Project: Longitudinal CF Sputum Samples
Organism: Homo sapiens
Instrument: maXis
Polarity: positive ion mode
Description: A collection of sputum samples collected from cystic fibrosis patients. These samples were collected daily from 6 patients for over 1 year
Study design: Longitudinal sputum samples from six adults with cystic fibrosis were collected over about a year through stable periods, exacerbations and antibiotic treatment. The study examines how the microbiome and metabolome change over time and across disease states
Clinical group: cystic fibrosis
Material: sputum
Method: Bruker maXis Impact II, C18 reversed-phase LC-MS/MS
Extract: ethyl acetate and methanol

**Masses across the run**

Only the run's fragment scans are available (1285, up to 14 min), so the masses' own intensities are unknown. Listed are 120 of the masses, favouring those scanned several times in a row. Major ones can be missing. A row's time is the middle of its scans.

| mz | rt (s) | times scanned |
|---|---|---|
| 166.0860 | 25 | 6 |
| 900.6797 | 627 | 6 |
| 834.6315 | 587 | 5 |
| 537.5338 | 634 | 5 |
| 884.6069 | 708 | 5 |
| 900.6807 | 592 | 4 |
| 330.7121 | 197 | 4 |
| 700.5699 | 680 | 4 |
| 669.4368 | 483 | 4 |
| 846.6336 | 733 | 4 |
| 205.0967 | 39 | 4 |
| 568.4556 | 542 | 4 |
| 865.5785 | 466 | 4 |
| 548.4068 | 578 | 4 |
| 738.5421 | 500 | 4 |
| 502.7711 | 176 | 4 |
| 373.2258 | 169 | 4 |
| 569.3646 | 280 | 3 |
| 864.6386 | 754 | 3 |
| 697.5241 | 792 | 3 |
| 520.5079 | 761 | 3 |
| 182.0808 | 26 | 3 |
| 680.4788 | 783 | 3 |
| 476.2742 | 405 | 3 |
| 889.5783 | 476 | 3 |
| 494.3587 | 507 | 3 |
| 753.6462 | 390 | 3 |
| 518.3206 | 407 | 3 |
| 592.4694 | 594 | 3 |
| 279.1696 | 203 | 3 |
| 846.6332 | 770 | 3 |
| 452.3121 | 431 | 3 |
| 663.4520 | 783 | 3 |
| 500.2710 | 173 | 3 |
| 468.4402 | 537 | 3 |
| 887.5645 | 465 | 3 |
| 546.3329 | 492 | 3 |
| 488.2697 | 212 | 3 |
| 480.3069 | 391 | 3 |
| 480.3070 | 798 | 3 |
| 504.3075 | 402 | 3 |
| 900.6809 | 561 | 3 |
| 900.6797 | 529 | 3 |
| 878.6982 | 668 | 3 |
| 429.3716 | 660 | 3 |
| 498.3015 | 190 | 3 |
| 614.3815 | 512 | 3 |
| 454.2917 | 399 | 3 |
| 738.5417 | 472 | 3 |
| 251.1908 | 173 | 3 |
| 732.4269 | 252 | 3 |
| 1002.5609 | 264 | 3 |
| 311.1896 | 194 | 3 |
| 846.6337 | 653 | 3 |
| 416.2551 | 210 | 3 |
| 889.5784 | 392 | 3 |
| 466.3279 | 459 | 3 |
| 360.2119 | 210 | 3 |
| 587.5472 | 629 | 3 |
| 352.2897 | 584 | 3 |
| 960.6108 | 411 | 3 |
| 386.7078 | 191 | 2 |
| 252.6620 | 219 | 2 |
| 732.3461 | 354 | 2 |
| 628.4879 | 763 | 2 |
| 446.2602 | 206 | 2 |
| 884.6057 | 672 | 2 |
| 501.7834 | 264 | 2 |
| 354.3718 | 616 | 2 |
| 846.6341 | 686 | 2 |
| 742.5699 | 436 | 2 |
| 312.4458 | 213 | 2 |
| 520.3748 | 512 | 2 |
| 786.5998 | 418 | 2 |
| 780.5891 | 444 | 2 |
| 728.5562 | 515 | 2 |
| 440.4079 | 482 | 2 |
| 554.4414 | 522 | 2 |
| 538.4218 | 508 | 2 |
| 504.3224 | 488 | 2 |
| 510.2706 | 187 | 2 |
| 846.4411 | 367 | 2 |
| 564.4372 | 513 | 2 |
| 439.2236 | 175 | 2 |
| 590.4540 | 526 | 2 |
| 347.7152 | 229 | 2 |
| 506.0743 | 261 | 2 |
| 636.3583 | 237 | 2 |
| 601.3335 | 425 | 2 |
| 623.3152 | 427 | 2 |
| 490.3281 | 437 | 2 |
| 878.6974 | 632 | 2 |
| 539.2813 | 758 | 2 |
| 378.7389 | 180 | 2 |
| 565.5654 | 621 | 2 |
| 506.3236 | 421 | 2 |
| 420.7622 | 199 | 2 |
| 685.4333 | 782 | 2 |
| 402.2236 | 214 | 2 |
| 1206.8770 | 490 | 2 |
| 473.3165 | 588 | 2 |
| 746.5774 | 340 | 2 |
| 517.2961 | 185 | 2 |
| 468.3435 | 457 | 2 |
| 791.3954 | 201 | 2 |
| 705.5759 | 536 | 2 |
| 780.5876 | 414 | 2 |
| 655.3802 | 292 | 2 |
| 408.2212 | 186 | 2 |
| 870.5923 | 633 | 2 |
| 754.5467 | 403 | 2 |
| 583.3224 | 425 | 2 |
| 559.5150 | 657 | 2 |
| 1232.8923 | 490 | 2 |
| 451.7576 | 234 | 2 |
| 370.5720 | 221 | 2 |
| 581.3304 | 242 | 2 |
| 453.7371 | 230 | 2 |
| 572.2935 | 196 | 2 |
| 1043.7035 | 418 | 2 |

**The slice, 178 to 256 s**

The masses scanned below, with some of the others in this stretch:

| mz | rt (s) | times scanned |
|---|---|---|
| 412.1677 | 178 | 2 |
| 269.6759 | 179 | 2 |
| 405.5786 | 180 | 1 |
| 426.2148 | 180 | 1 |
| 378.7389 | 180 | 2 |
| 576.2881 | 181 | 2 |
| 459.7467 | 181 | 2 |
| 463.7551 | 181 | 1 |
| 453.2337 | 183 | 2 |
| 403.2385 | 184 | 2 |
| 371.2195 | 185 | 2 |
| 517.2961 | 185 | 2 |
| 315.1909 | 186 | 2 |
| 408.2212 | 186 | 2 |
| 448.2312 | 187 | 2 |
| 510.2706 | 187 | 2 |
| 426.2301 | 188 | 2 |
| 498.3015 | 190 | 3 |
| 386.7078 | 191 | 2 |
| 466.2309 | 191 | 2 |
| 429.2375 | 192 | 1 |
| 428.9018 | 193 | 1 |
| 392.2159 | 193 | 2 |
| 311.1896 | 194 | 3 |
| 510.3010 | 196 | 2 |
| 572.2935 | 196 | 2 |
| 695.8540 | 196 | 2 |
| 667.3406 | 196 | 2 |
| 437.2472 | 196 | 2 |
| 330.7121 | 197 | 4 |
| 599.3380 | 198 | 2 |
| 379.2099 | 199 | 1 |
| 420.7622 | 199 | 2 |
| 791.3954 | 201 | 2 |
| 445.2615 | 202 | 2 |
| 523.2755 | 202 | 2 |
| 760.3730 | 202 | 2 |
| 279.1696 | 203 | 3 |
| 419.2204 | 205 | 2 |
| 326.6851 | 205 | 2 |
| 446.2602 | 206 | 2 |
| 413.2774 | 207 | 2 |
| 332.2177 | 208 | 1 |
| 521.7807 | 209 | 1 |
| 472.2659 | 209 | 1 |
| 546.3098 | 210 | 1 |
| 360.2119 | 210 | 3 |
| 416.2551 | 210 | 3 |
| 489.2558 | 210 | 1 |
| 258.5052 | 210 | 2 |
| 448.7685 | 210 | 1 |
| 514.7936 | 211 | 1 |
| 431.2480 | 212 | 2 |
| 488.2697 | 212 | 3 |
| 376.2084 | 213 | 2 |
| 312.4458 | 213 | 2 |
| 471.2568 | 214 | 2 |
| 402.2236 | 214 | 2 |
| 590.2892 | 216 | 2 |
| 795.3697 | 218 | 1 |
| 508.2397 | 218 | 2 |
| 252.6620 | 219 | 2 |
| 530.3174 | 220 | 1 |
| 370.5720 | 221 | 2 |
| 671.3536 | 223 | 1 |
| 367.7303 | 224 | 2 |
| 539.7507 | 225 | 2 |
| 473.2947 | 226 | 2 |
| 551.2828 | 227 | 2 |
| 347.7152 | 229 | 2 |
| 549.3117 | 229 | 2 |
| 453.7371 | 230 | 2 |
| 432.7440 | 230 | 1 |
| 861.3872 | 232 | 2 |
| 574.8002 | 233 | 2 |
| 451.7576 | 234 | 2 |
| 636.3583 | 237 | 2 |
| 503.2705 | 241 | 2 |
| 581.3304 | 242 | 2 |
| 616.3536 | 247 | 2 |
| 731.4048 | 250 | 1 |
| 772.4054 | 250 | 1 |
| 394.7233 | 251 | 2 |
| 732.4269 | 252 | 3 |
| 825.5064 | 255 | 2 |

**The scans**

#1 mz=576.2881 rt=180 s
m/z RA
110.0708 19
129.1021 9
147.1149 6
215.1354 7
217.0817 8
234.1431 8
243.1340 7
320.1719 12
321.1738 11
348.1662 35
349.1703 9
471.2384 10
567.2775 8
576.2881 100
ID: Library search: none. No confident formula. Low-mass fragments fit 129.1021 C6H13N2O+, 110.0708 C5H8N3+.

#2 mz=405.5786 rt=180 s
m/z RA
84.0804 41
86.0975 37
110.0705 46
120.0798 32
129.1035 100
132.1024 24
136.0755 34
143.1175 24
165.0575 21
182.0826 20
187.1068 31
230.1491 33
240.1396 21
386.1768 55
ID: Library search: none. No confident formula. Low-mass fragments fit 143.1175 C7H15N2O+, 136.0755 C8H10NO+, 132.1024 C6H14NO2+, 120.0798 C8H10N+, 110.0705 C5H8N3+, 84.0804 C5H10N+.

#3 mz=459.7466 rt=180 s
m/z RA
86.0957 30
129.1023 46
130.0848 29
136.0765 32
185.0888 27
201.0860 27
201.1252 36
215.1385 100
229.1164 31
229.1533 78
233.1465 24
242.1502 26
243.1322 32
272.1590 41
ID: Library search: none. No confident formula. Low-mass fragments fit 129.1023 C6H13N2O+, 86.0957 C5H12N+.

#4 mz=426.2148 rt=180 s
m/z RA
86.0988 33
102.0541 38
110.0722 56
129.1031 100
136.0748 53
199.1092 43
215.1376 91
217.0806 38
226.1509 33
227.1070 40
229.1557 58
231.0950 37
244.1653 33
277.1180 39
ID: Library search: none. No confident formula. Low-mass fragments fit 102.0541 C4H8NO2+.

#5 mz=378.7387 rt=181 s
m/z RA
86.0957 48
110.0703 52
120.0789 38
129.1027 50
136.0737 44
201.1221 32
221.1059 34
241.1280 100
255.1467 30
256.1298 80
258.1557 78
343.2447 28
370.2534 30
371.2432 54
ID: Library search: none. No confident formula. Low-mass fragments fit 110.0703 C5H8N3+, 86.0957 C5H12N+.

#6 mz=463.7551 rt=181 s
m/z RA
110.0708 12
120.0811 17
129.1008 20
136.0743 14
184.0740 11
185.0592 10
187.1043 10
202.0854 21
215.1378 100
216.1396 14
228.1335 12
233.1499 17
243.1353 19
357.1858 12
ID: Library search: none. No confident formula. Low-mass fragments fit 120.0811 C8H10N+, 110.0708 C5H8N3+.

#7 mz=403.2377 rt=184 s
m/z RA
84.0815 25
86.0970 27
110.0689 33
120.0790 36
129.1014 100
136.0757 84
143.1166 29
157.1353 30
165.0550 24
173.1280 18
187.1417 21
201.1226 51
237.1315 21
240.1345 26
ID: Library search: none. No confident formula. Low-mass fragments fit 173.1280 C8H17N2O2+, 136.0757 C8H10NO+.

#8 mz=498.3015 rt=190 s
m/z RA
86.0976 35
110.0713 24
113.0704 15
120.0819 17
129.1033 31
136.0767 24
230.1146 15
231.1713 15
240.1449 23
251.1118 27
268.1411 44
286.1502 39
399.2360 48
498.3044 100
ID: Ion C22H40N7O6+, likely [M+H]+ of C22H39N7O6; structure open. Estimated probability 0.92.
Chance of each structure for C22H39N7O6 [M+H]+: CC(C)CC(NC(=O)C(CCCNC(=N)N)NC(=O)C1CCC(=O)N1)C(=O)NC(C(=O)O)C(C)C (in silico), p=12%; CCC(C)C(NC(=O)C(CCCNC(=N)N)NC(=O)C1CCC(=O)N1)C(=O)NC(C(=O)O)C(C)C (in silico), p=5%; something else, p=83%
Peak assignments: 110.0713 C5H8N3+; 113.0704 C5H9N2O+; 230.1146 C10H12N7+; 231.1713 C14H21N3+•; 240.1449 C10H18N5O2+; 286.1502 C11H20N5O4+; 498.3044 C22H40N7O6+ (precursor)

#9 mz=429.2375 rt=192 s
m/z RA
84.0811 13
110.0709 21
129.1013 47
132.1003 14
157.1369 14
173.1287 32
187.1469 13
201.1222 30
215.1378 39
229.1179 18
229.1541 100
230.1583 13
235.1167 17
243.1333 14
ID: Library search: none. No confident formula. Low-mass fragments fit 110.0709 C5H8N3+, 84.0811 C5H10N+.

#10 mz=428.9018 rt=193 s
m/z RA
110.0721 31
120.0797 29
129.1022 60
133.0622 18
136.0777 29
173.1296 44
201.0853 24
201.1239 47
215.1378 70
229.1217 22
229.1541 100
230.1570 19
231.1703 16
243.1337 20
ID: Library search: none. No confident formula. Low-mass fragments fit 129.1022 C6H13N2O+, 120.0797 C8H10N+.

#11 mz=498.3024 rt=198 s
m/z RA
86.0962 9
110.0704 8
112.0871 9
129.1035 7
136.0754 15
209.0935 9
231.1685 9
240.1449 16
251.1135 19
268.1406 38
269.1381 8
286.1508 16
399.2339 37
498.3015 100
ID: Ion C22H40N7O6+, likely [M+H]+ of C22H39N7O6; structure open. Estimated probability 0.96.
Chance of each structure for C22H39N7O6 [M+H]+: CC(C)CC(NC(=O)C(CCCNC(=N)N)NC(=O)C1CCC(=O)N1)C(=O)NC(C(=O)O)C(C)C (in silico), p=12%; CCC(C)C(NC(=O)C(CCCNC(=N)N)NC(=O)C1CCC(=O)N1)C(=O)NC(C(=O)O)C(C)C (in silico), p=5%; something else, p=83%
Peak assignments: 86.0962 C5H12N+; 110.0704 C5H8N3+; 112.0871 C5H10N3+; 136.0754 C8H10NO+; 209.0935 C13H11N3+•; 240.1449 C10H18N5O2+; 251.1135 C11H15N4O3+; 268.1406 C11H18N5O3+; 286.1508 C11H20N5O4+; 399.2339 C17H31N6O5+ (loss of C5H9NO); 498.3015 C22H40N7O6+ (precursor)

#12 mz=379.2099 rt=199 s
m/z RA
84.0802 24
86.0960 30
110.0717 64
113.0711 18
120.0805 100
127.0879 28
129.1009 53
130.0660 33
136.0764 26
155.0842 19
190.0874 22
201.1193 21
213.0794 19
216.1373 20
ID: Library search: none. No confident formula. Low-mass fragments fit 120.0805 C8H10N+, 113.0711 C5H9N2O+, 86.0960 C5H12N+, 84.0802 C5H10N+.

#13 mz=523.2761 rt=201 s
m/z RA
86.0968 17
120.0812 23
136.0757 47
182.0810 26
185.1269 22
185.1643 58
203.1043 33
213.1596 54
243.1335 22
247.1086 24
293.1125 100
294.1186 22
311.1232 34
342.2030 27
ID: Ion C25H39N4O8+, likely [M+H]+ of C25H38N4O8; structure open. Estimated probability 0.96. Likely class: Polypeptides.
Peak assignments: 86.0968 C5H12N+; 120.0812 C8H10N+; 136.0757 C8H10NO+; 182.0810 C9H12NO3+; 185.1643 C10H21N2O+; 203.1043 C11H13N3O+•; 213.1596 C11H21N2O2+; 243.1335 C11H19N2O4+; 247.1086 C16H13N3+•; 293.1125 C14H17N2O5+; 311.1232 C14H19N2O6+

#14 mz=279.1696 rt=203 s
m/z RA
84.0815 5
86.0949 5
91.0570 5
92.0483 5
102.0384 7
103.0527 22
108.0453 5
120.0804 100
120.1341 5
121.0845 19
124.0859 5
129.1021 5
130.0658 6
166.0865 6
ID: Ion C15H23N2O3+, likely [M+H]+ of C15H22N2O3; structure open. Estimated probability 0.98. Likely class: Carboxylic acids and derivatives.
Chance of each structure for C15H22N2O3 [M+H]+: H-Phe-Leu-OH, CC(C)CC(NC(=O)C(N)Cc1ccccc1)C(=O)O, p=15%; Phenylalanylisoleucine, CCC(C)C(NC(=O)C(N)Cc1ccccc1)C(=O)O, p=4%; something else, p=81%
Peak assignments: 84.0815 C5H10N+ (loss of C10H13NO3); 92.0483 C6H6N+ (loss of C9H17NO3); 120.0804 C8H10N+ (loss of C7H13NO3); 129.1021 C6H13N2O+ (loss of C9H10O2); 166.0865 C9H12NO2+ (loss of C6H11NO)

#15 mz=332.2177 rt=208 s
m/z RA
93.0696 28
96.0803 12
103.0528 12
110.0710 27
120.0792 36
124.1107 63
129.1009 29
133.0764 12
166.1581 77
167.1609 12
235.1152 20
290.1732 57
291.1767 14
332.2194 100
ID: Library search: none. No confident formula. Low-mass fragments fit 166.1581 C11H20N+, 110.0710 C5H8N3+, 96.0803 C6H10N+, 93.0696 C7H9+.

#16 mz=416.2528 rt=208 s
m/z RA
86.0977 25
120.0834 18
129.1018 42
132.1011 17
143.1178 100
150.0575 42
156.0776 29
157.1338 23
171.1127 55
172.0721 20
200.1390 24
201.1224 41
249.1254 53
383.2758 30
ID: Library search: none. Candidate ion formulas, none certain: C23H34N3O4+ 0.14. Low-mass fragments fit 157.1338 C8H17N2O+, 143.1178 C7H15N2O+, 129.1018 C6H13N2O+.

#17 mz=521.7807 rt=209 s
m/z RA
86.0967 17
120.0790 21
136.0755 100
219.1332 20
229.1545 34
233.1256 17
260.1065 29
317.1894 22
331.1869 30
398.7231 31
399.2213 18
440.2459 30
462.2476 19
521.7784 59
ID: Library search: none. No confident formula. Low-mass fragments fit 136.0755 C8H10NO+, 86.0967 C5H12N+.

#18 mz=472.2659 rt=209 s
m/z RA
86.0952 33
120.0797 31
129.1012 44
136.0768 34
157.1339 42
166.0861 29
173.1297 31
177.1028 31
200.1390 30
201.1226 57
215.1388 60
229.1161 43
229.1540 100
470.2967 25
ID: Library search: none. No confident formula. Low-mass fragments fit 157.1339 C8H17N2O+, 120.0797 C8H10N+.

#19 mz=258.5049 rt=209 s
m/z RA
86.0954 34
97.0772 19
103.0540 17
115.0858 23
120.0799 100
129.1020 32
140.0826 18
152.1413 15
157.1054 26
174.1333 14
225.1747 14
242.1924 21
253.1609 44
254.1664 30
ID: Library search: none. No confident formula.

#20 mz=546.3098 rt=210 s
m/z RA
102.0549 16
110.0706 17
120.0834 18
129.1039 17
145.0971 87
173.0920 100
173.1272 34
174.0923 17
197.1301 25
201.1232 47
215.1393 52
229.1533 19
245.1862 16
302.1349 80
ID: Best ion formula, uncertain: C24H44N5O9+. Estimated probability 0.65.
Peak assignments: 102.0549 C4H8NO2+; 110.0706 C5H8N3+; 145.0971 C6H13N2O2+; 173.0920 C7H13N2O3+; 173.1272 C8H17N2O2+; 201.1232 C9H17N2O3+; 215.1393 C10H19N2O3+; 229.1533 C11H21N2O3+; 245.1862 C12H25N2O3+; 302.1349 C12H20N3O6+

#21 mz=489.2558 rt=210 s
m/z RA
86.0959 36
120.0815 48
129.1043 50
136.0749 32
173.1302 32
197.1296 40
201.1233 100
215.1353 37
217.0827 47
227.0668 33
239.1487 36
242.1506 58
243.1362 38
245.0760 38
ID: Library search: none. No confident formula. Low-mass fragments fit 86.0959 C5H12N+.

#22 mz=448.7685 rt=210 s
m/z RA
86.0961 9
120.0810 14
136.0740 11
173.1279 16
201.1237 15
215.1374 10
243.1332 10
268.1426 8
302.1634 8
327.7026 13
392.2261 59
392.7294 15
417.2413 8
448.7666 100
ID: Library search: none. No confident formula. Low-mass fragments fit 120.0810 C8H10N+, 86.0961 C5H12N+.

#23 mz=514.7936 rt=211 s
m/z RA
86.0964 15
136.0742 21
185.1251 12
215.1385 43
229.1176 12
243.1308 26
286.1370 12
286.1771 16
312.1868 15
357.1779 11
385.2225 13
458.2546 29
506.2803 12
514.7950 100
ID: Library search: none. No confident formula. Low-mass fragments fit 86.0964 C5H12N+.

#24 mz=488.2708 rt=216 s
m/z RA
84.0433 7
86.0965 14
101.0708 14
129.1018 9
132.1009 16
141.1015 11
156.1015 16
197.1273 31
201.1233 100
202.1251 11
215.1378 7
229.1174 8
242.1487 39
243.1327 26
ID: Composition C21H38N5O8+; not identified further. Estimated probability 0.94.
Peak assignments: 84.0433 C4H6NO+; 86.0965 C5H12N+; 101.0708 C4H9N2O+; 129.1018 C6H13N2O+; 132.1009 C6H14NO2+; 141.1015 C7H13N2O+; 156.1015 C8H14NO2+; 197.1273 C10H17N2O2+; 201.1233 C9H17N2O3+; 215.1378 C10H19N2O3+; 229.1174 C10H17N2O4+; 242.1487 C11H20N3O3+; 243.1327 C11H19N2O4+

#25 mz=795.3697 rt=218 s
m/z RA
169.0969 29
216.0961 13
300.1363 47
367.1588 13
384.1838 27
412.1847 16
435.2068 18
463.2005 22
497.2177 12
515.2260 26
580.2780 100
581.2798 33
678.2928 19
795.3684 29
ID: Best ion formula, uncertain: C35H55N8O11S+. Estimated probability 0.51.

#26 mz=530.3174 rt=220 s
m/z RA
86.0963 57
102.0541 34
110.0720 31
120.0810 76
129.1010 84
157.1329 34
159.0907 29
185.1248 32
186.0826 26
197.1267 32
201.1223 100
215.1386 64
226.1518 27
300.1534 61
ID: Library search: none. No confident formula. Low-mass fragments fit 159.0907 C10H11N2+, 120.0810 C8H10N+, 102.0541 C4H8NO2+, 86.0963 C5H12N+.

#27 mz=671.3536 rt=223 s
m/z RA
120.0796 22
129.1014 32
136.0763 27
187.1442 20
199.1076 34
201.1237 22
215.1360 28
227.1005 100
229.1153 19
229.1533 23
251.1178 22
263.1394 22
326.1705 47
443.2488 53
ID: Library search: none. No confident formula.

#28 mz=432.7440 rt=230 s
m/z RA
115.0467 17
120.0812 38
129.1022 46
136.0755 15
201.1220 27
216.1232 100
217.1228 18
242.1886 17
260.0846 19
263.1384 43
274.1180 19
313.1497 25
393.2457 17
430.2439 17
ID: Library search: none. No confident formula. Low-mass fragments fit 136.0755 C8H10NO+, 129.1022 C6H13N2O+, 120.0812 C8H10N+.

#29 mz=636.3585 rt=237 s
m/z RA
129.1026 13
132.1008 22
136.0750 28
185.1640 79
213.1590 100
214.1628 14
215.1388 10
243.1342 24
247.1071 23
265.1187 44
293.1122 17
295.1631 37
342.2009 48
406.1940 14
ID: Ion C31H50N5O9+, likely [M+H]+ of C31H49N5O9; structure open. Estimated probability 0.97.
Peak assignments: 129.1026 C6H13N2O+; 132.1008 C6H14NO2+; 136.0750 C8H10NO+; 185.1640 C10H21N2O+; 213.1590 C11H21N2O2+; 215.1388 C10H19N2O3+; 243.1342 C11H19N2O4+; 247.1071 C13H15N2O3+; 265.1187 C13H17N2O4+; 293.1122 C14H17N2O5+; 342.2009 C16H28N3O5+

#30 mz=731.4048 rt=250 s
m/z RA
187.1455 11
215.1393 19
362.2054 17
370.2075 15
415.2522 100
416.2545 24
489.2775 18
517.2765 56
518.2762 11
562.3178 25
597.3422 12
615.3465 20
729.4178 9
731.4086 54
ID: Best ion formula, uncertain: C35H55N8O9+. This scan alone may not settle the call. Estimated probability 0.63.
Peak assignments: 215.1393 C10H19N2O3+; 362.2054 C19H28N3O4+; 518.2762 C31H38N2O5+•; 562.3178 C23H44N7O9+ (loss of C12H11N); 731.4086 C35H55N8O9+ (precursor)

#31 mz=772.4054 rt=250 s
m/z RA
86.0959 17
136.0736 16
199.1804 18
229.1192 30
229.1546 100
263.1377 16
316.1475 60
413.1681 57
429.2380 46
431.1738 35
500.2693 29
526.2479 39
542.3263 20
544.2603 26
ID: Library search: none. No confident formula. Low-mass fragments fit 86.0959 C5H12N+.

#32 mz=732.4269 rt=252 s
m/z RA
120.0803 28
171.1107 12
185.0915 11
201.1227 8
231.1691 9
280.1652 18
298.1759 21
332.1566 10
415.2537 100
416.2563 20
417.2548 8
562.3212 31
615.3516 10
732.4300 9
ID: Ion C36H58N7O9+, likely [M+H]+ of C36H57N7O9; structure open. Estimated probability 0.91.
Peak assignments: 120.0803 C8H10N+; 185.0915 C8H13N2O3+; 201.1227 C9H17N2O3+; 231.1691 C11H23N2O3+; 280.1652 C14H22N3O3+; 332.1566 C12H22N5O6+; 415.2537 C19H35N4O6+; 417.2548 C15H37N4O9+; 562.3212 C28H44N5O7+ (loss of C8H14N2O2); 732.4300 C36H58N7O9+ (precursor)

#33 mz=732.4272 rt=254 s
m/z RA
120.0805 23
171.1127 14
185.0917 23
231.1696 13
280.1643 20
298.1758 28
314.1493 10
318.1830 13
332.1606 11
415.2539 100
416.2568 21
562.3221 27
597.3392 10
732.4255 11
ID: Ion C36H58N7O9+, likely [M+H]+ of C36H57N7O9; structure open. Estimated probability 0.92.
Peak assignments: 120.0805 C8H10N+; 171.1127 C8H15N2O2+; 185.0917 C8H13N2O3+; 231.1696 C11H23N2O3+; 280.1643 C14H22N3O3+; 314.1493 C17H20N3O3+; 415.2539 C19H35N4O6+; 562.3221 C28H44N5O7+ (loss of C8H14N2O2); 732.4255 C36H58N7O9+ (precursor)

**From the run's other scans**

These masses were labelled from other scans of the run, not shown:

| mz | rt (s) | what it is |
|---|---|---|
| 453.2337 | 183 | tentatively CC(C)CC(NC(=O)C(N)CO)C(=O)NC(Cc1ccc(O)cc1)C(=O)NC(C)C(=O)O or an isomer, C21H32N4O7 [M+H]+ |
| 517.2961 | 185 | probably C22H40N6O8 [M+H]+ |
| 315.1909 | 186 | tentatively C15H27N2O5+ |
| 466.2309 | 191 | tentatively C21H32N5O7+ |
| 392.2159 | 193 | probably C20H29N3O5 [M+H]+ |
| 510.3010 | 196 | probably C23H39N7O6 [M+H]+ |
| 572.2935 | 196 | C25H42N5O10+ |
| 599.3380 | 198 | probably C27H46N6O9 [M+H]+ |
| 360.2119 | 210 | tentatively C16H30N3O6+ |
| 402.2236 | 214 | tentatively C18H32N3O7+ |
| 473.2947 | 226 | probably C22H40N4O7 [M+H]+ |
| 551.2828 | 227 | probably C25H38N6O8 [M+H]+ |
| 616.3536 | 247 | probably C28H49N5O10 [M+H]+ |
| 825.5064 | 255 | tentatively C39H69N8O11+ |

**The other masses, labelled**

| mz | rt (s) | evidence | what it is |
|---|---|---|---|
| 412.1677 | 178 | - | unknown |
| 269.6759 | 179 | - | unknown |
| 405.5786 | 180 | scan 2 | unknown |
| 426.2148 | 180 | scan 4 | unknown |
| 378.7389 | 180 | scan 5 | unknown |
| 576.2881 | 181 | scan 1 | unknown |
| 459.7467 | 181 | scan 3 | unknown |
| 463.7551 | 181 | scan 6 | unknown |
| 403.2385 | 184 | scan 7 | unknown |
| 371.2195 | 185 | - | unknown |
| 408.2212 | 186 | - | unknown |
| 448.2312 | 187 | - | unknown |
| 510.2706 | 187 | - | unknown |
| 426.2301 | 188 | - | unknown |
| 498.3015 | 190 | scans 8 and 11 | probably C22H39N7O6 [M+H]+ |
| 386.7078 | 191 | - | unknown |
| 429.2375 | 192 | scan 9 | unknown |
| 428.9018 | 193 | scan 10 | unknown |
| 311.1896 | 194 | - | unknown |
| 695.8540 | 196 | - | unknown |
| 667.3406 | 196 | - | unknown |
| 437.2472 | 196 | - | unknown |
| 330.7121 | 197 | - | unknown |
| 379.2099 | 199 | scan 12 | unknown |
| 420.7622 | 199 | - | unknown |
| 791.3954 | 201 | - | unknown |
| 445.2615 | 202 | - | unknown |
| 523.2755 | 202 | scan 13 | probably C25H38N4O8 [M+H]+ |
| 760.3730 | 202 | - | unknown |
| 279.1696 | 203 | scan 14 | probably C15H22N2O3 [M+H]+ |
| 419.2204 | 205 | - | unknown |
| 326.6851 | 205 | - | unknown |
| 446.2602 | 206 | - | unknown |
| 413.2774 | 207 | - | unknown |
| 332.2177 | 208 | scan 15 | unknown |
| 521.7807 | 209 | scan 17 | unknown |
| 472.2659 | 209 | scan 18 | unknown |
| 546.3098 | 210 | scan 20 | tentatively C24H44N5O9+ |
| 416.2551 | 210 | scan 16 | unknown |
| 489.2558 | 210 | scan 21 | unknown |
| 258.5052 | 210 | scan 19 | unknown |
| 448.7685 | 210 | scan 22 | unknown |
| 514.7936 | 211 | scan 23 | unknown |
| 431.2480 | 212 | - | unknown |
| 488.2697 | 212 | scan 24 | C21H38N5O8+ |
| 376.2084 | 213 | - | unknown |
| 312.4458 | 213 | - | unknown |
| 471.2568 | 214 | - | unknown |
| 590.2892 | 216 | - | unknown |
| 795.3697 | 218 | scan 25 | tentatively C35H55N8O11S+ |
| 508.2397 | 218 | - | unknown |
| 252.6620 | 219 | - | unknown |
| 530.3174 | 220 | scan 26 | unknown |
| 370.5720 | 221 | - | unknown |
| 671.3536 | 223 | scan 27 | unknown |
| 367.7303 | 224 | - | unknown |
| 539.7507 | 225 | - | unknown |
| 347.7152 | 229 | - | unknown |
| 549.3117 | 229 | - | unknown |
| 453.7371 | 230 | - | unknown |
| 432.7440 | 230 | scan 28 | unknown |
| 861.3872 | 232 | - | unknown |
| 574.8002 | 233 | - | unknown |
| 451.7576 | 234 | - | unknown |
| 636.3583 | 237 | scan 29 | probably C31H49N5O9 [M+H]+ |
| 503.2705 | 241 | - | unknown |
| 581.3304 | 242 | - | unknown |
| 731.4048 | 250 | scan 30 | tentatively C35H55N8O9+ |
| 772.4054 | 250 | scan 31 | unknown |
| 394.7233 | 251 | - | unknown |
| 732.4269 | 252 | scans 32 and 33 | probably C36H57N7O9 [M+H]+ |